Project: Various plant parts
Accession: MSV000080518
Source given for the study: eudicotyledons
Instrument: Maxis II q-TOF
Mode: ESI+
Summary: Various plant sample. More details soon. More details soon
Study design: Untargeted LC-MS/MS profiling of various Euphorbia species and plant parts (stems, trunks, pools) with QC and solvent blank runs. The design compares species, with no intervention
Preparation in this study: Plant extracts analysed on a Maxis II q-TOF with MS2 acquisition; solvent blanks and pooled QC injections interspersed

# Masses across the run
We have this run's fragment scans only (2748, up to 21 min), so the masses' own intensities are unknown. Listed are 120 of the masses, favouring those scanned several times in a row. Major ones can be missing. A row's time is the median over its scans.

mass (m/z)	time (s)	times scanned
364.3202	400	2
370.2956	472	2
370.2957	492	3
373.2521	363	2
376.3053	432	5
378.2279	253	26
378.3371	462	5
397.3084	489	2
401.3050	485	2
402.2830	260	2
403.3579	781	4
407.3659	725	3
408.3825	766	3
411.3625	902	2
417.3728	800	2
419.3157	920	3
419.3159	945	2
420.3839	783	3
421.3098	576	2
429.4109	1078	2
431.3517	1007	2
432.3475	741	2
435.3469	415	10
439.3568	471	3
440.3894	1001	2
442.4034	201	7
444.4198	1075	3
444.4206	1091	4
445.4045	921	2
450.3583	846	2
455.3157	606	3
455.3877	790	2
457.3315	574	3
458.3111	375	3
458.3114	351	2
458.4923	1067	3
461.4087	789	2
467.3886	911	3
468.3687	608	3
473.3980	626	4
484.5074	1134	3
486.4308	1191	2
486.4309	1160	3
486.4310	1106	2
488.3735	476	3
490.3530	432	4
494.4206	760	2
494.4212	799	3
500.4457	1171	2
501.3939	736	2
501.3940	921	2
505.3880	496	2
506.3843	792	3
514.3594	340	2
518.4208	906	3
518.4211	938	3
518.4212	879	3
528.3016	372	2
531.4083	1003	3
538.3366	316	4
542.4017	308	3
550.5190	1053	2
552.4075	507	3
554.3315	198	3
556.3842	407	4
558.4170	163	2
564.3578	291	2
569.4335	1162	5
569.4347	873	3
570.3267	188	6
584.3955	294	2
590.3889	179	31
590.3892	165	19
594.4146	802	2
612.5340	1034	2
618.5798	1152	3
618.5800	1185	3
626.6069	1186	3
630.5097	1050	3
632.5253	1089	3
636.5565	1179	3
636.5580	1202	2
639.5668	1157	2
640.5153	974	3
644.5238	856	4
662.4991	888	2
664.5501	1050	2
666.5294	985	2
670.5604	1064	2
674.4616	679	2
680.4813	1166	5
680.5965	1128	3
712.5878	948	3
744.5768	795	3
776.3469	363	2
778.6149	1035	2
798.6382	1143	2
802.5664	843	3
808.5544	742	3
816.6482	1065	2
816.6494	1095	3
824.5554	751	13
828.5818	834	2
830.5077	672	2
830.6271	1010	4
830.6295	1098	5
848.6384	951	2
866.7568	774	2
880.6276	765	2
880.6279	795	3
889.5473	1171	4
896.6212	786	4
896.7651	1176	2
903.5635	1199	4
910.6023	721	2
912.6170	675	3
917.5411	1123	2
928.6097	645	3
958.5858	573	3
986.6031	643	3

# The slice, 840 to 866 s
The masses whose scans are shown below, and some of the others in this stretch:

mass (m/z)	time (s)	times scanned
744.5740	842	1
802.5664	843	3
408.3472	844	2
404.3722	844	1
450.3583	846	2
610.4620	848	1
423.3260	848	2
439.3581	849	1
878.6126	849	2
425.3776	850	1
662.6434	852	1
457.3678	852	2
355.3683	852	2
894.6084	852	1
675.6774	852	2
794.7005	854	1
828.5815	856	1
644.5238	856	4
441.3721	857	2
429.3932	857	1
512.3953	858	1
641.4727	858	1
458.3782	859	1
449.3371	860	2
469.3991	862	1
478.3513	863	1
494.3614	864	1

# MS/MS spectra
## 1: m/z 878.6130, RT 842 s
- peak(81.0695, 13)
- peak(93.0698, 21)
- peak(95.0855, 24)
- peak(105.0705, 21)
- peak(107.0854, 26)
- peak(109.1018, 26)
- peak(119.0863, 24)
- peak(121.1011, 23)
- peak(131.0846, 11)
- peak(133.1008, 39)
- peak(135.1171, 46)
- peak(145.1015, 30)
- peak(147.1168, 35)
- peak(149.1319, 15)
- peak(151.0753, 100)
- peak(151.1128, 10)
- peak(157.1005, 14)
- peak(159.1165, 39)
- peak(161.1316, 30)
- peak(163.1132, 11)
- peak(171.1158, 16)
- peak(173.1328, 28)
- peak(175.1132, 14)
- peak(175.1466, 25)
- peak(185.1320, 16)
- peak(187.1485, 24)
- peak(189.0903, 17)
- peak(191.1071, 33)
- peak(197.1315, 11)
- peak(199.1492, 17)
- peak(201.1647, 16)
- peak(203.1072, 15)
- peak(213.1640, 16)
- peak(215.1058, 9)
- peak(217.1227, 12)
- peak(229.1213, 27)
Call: Small ions: 173.1328 C13H17+, 157.1005 C12H13+, 145.1015 C11H13+, 109.1018 C8H13+, 107.0854 C8H11+, 105.0705 C8H9+, 95.0855 C7H11+, 93.0698 C7H9+, 81.0695 C6H9+. No formula scored well. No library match.

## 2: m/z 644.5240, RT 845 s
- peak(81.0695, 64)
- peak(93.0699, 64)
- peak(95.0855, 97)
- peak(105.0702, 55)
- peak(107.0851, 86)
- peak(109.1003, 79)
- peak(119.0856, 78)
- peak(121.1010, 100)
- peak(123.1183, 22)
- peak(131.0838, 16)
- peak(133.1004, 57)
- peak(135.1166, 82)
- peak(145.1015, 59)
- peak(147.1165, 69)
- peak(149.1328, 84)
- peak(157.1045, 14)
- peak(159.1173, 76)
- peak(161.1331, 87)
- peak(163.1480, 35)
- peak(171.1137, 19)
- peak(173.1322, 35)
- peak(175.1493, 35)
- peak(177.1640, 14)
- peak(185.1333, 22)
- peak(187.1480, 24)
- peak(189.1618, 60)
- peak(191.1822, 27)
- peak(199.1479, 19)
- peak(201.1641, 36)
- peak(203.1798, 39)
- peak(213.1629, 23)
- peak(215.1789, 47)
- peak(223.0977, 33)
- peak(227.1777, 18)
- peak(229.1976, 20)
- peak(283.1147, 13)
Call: C40H70NO5+; most likely C40H66O5 as [M+NH4]+. No structure assigned. (p = 0.94).
Fragment ions:
  215.1789 = C16H23+
  213.1629 = C16H21+
  201.1641 = C15H21+
  199.1479 = C15H19+
  187.1480 = C14H19+
  185.1333 = C14H17+
  177.1640 = C13H21+
  173.1322 = C13H17+
  145.1015 = C11H13+
  119.0856 = C9H11+
  109.1003 = C8H13+
  107.0851 = C8H11+
  105.0702 = C8H9+
  95.0855 = C7H11+
  93.0699 = C7H9+
  81.0695 = C6H9+

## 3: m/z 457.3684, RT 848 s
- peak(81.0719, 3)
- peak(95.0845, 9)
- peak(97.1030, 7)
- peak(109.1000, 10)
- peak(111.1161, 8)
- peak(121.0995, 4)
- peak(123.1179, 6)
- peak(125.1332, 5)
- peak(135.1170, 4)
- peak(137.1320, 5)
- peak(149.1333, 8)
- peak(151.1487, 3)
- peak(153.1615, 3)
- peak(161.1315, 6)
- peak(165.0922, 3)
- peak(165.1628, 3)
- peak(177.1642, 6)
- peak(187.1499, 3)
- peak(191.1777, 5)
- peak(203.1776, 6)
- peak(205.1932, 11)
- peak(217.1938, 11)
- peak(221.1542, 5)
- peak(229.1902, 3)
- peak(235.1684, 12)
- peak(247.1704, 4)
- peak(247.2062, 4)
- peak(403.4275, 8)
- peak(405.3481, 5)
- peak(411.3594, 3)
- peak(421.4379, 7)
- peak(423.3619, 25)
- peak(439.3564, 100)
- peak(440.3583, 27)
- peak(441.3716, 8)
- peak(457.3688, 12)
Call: The ion is C30H49O3+. A better scan would help confirm this. (p = 0.97).
Fragment ions:
  457.3688 = C30H49O3+ (precursor)
  439.3564 = C30H47O2+ (loss of H2O)
  247.2062 = C17H27O+
  235.1684 = C15H23O2+
  221.1542 = C14H21O2+
  177.1642 = C13H21+
  137.1320 = C10H17+
  125.1332 = C9H17+
  111.1161 = C8H15+

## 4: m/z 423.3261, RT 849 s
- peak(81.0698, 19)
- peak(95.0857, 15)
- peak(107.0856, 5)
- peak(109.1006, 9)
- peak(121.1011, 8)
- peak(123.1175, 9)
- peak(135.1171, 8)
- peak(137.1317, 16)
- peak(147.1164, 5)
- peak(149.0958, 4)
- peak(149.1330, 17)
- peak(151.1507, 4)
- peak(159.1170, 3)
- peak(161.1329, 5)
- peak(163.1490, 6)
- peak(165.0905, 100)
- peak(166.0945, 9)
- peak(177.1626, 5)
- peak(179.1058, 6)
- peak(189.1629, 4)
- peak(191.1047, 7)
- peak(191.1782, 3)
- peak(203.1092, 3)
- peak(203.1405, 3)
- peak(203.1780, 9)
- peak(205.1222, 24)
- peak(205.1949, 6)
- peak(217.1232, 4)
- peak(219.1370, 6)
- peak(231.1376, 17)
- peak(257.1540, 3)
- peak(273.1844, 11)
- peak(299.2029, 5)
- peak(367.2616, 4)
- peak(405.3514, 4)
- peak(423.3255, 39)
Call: The ion is C29H43O2+. (p = 1.00). Likely class: Prenol lipids.
Fragment ions:
  423.3255 = C29H43O2+ (precursor)
  273.1844 = C18H25O2+ (loss of C11H18)
  231.1376 = C15H19O2+ (loss of C14H24)
  219.1370 = C14H19O2+
  217.1232 = C14H17O2+
  205.1949 = C15H25+
  205.1222 = C13H17O2+
  189.1629 = C14H21+
  179.1058 = C11H15O2+
  165.0905 = C10H13O2+
  137.1317 = C10H17+
  109.1006 = C8H13+
  107.0856 = C8H11+
  95.0857 = C7H11+
  81.0698 = C6H9+

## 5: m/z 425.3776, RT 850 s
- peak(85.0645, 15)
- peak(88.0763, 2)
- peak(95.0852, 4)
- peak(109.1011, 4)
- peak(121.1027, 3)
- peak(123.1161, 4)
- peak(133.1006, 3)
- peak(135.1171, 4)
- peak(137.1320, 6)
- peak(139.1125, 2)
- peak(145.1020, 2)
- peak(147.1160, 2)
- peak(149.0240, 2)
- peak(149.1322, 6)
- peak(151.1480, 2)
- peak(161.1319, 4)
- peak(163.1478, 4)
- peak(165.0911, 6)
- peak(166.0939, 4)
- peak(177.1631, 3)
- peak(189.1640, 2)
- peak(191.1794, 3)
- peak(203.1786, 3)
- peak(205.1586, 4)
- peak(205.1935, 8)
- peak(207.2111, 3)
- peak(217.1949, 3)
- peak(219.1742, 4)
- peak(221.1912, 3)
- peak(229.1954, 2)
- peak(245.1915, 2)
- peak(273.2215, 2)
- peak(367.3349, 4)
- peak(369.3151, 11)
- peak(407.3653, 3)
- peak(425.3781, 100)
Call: C30H49O+; most likely C30H48O as [M+H]+. No structure assigned. (p = 0.72).
Possible structures for C30H48O [M+H]+ (probability):
  Hancolupenone, CC(C)C1CCC2(C)CCC3(C)C4CCC5C(C)(C)C(=O)CCC5(C)C4=CCC3(C)C12 0.06
  Cycloartenone, CC(C)=CCCC(C)C1CCC2(C)C3CCC4C(C)(C)C(=O)CCC45CC35CCC12C 0.05
  Tirucalla-7,24-dien-3-one, CC(C)=CCCC(C)C1CCC2(C)C3=CCC4C(C)(C)C(=O)CCC4(C)C3CCC12C 0.04
  none of these 0.85
Fragment ions:
  425.3781 = C30H49O+ (precursor)
  407.3653 = C30H47+ (loss of H2O)
  369.3151 = C26H41O+ (loss of C4H8)
  367.3349 = C27H43+ (loss of C3H6O)
  273.2215 = C19H29O+ (loss of C11H20)
  229.1954 = C17H25+ (loss of C13H24O)
  219.1742 = C15H23O+
  217.1949 = C16H25+
  207.2111 = C15H27+
  205.1586 = C14H21O+
  191.1794 = C14H23+
  189.1640 = C14H21+
  177.1631 = C13H21+
  151.1480 = C11H19+
  145.1020 = C11H13+
  139.1125 = C9H15O+
  137.1320 = C10H17+
  109.1011 = C8H13+
  95.0852 = C7H11+
  85.0645 = C5H9O+

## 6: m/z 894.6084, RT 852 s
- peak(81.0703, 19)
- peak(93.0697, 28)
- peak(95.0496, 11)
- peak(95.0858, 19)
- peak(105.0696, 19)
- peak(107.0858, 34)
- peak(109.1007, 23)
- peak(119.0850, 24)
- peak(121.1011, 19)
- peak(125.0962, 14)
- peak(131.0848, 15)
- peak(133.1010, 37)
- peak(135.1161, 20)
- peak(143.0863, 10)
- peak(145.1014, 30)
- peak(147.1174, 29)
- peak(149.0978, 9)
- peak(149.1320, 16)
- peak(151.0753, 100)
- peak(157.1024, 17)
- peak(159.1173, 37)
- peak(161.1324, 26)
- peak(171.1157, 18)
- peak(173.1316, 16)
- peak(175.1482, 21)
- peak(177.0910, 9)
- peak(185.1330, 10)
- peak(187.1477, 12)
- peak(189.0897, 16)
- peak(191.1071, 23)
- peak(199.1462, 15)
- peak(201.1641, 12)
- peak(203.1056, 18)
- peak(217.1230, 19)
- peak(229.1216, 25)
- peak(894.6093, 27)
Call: Small ions: 145.1014 C11H13+, 131.0848 C10H11+, 125.0962 C8H13O+, 119.0850 C9H11+, 109.1007 C8H13+, 107.0858 C8H11+, 105.0696 C8H9+, 95.0858 C7H11+, 95.0496 C6H7O+, 93.0697 C7H9+, 81.0703 C6H9+. No formula scored well. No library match.

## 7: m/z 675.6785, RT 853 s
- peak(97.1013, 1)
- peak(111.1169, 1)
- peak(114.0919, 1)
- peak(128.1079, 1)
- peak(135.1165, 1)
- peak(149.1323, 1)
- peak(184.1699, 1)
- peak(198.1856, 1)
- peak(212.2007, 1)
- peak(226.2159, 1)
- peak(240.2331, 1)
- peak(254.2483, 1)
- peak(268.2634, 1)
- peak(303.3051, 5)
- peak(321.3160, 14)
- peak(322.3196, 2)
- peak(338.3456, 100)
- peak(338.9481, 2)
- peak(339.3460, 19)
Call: The ion is C44H87N2O2+. Some main peaks are unassigned, so the spectrum may be mixed.

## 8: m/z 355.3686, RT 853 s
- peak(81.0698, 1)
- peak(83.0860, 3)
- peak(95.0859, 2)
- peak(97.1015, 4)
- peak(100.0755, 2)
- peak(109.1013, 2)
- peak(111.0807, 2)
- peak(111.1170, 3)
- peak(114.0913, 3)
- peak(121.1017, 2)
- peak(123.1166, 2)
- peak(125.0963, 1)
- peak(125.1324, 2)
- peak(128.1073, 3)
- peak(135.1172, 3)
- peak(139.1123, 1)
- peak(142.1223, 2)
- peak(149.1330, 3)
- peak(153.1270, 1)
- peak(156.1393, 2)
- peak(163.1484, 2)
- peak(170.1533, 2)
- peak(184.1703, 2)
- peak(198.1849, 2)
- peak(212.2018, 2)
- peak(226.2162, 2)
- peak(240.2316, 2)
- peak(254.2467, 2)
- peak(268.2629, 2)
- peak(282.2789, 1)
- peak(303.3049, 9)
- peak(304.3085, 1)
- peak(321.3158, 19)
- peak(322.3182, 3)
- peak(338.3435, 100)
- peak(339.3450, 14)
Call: Ion formula probably C22H47N2O+.

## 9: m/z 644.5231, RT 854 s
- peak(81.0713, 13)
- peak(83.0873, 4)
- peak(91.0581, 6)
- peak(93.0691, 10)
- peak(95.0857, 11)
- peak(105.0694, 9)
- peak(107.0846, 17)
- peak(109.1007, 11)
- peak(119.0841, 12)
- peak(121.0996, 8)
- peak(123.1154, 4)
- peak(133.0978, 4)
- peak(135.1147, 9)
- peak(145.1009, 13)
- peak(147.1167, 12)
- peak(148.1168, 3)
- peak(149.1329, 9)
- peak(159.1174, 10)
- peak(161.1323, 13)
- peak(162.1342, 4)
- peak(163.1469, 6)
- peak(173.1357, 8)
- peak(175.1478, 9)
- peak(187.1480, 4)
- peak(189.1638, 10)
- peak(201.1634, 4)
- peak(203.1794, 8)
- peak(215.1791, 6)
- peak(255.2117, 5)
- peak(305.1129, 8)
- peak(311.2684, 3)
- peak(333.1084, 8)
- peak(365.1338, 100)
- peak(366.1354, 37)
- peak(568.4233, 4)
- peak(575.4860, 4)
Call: Ion formula probably C40H70NO5+.

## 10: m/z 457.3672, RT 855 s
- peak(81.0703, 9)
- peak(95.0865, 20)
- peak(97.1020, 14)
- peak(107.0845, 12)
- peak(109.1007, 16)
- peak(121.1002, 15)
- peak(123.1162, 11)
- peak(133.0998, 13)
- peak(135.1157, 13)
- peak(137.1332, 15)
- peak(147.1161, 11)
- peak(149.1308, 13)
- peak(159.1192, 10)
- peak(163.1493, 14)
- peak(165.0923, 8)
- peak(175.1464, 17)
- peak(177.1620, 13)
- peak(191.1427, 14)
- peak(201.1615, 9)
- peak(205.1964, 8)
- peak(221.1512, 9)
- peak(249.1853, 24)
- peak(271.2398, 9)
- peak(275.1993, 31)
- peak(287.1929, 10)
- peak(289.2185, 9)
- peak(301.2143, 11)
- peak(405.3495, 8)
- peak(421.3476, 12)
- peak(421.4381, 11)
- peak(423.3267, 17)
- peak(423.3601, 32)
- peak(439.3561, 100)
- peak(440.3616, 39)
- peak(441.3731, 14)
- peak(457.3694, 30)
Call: The ion is C30H49O3+. (p = 1.00).
Fragment ions:
  457.3694 = C30H49O3+ (precursor)
  439.3561 = C30H47O2+ (loss of H2O)
  423.3267 = C29H43O2+
  421.3476 = C30H45O+ (loss of 2 H2O)
  275.1993 = C18H27O2+ (loss of C12H22O)
  249.1853 = C16H25O2+
  191.1427 = C13H19O+
  137.1332 = C10H17+
  109.1007 = C8H13+
  107.0845 = C8H11+
  97.1020 = C7H13+
  95.0865 = C7H11+
  81.0703 = C6H9+

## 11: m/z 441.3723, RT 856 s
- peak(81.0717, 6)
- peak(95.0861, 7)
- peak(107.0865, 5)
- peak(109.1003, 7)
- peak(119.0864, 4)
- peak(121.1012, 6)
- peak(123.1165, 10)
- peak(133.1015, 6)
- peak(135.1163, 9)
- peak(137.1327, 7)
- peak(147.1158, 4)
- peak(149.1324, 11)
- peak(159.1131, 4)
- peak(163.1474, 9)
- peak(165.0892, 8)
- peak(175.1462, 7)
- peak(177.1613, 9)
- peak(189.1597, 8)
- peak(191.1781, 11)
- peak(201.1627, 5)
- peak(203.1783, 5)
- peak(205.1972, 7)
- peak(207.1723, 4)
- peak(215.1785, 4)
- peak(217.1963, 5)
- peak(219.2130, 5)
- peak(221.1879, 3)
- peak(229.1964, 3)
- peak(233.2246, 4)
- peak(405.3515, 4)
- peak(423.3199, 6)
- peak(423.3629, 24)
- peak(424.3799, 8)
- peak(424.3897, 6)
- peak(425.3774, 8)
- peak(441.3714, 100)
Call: The ion is C30H49O2+.

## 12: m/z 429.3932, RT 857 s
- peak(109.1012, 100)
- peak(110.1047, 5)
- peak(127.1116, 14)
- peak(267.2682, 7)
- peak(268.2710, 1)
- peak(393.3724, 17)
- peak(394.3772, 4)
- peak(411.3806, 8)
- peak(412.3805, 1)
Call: C26H53O4+; most likely C26H52O4 as [M+H]+. No structure assigned. (p = 0.99).
Fragment ions:
  393.3724 = C26H49O2+ (loss of 2 H2O)
  267.2682 = C18H35O+ (loss of C8H18O3)
  127.1116 = C8H15O+
  109.1012 = C8H13+

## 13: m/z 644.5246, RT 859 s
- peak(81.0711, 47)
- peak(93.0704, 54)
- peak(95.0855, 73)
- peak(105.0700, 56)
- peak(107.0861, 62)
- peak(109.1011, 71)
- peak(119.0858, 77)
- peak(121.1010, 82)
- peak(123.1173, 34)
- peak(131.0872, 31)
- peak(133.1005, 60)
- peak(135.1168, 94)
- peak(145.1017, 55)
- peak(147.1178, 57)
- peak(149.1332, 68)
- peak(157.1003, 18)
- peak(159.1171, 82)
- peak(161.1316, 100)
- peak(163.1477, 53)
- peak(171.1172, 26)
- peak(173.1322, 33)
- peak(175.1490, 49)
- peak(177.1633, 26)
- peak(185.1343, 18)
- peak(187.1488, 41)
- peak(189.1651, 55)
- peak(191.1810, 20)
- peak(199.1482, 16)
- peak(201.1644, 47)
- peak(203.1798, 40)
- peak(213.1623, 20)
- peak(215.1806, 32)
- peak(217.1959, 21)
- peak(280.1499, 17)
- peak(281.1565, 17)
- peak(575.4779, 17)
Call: C40H70NO5+; most likely C40H66O5 as [M+NH4]+. No structure assigned. (p = 0.94).
Fragment ions:
  217.1959 = C16H25+
  201.1644 = C15H21+
  199.1482 = C15H19+
  187.1488 = C14H19+
  177.1633 = C13H21+
  173.1322 = C13H17+
  171.1172 = C13H15+
  157.1003 = C12H13+
  145.1017 = C11H13+
  119.0858 = C9H11+
  109.1011 = C8H13+
  107.0861 = C8H11+
  105.0700 = C8H9+
  95.0855 = C7H11+
  93.0704 = C7H9+

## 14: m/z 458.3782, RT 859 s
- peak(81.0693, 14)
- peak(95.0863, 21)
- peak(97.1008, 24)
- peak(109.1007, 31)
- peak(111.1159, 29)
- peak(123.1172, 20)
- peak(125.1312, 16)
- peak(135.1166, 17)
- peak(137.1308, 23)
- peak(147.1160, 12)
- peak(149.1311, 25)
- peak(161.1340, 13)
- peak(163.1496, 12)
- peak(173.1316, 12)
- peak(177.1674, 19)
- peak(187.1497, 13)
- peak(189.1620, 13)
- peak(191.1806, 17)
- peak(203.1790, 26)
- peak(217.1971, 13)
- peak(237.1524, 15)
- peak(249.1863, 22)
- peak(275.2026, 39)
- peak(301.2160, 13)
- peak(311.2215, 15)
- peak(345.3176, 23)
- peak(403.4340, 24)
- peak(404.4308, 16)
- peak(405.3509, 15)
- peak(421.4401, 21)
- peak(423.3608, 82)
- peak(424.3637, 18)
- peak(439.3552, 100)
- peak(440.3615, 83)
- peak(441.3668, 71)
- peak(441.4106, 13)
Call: Small ions: 109.1007 C8H13+, 97.1008 C7H13+, 81.0693 C6H9+. No formula scored well. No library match.

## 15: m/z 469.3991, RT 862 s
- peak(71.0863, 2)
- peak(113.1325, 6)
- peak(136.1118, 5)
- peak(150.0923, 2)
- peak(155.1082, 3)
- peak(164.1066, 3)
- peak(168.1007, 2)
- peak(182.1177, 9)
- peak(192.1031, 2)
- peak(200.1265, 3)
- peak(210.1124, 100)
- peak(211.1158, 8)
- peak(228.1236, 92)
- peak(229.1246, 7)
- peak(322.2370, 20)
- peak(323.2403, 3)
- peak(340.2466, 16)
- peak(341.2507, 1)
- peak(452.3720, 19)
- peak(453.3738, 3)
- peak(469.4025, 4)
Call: Ion formula probably C27H53N2O4+. (p = 0.75).
Fragment ions:
  469.4025 = C27H53N2O4+ (precursor)
  452.3720 = C27H50NO4+ (loss of NH3)
  340.2466 = C19H34NO4+ (loss of C8H19N)
  228.1236 = C11H18NO4+
  210.1124 = C11H16NO3+
  182.1177 = C10H16NO2+
  136.1118 = C9H14N+
  113.1325 = C8H17+

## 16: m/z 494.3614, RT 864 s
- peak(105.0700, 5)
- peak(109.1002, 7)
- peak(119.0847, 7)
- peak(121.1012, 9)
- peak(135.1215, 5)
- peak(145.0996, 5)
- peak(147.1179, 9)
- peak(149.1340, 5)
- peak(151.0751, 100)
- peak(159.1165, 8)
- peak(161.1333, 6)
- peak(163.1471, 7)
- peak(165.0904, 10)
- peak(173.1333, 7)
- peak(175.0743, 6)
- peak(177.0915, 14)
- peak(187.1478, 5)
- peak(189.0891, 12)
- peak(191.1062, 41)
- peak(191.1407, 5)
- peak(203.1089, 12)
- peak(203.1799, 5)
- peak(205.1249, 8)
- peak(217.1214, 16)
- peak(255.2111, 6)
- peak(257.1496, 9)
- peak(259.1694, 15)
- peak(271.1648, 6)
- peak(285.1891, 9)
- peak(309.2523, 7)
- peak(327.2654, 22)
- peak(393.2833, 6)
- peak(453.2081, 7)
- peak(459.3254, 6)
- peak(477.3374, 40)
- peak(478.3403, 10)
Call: Small ions: 105.0700 C8H9+. Ranked ion formulas (unconfirmed): C24H52N3O5S+, score 0.09. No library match.

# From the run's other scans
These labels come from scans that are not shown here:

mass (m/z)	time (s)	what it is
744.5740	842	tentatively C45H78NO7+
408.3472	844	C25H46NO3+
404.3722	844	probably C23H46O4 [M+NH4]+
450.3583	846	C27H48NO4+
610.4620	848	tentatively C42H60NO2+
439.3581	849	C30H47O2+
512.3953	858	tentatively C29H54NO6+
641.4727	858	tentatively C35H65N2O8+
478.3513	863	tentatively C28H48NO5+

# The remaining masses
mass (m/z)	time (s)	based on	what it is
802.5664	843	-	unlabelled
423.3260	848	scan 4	C29H43O2+
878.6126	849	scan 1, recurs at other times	unlabelled (perhaps background, or a peak's tail)
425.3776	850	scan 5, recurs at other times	probably C30H48O [M+H]+ (perhaps background, or a peak's tail)
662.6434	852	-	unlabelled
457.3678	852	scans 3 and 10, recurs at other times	probably C30H49O3+ (perhaps background, or a peak's tail)
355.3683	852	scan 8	tentatively C22H47N2O+
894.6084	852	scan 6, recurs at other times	unlabelled (perhaps background, or a peak's tail)
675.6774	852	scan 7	probably C44H87N2O2+ (the spectrum may be mixed)
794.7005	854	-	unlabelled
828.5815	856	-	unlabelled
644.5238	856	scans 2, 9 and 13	probably C40H66O5 [M+NH4]+
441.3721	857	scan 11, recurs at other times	probably C30H49O2+ (perhaps background, or a peak's tail)
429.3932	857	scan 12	probably C26H52O4 [M+H]+
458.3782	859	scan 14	unlabelled
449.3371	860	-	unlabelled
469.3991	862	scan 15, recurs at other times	tentatively C27H53N2O4+ (perhaps background, or a peak's tail)
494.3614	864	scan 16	unlabelled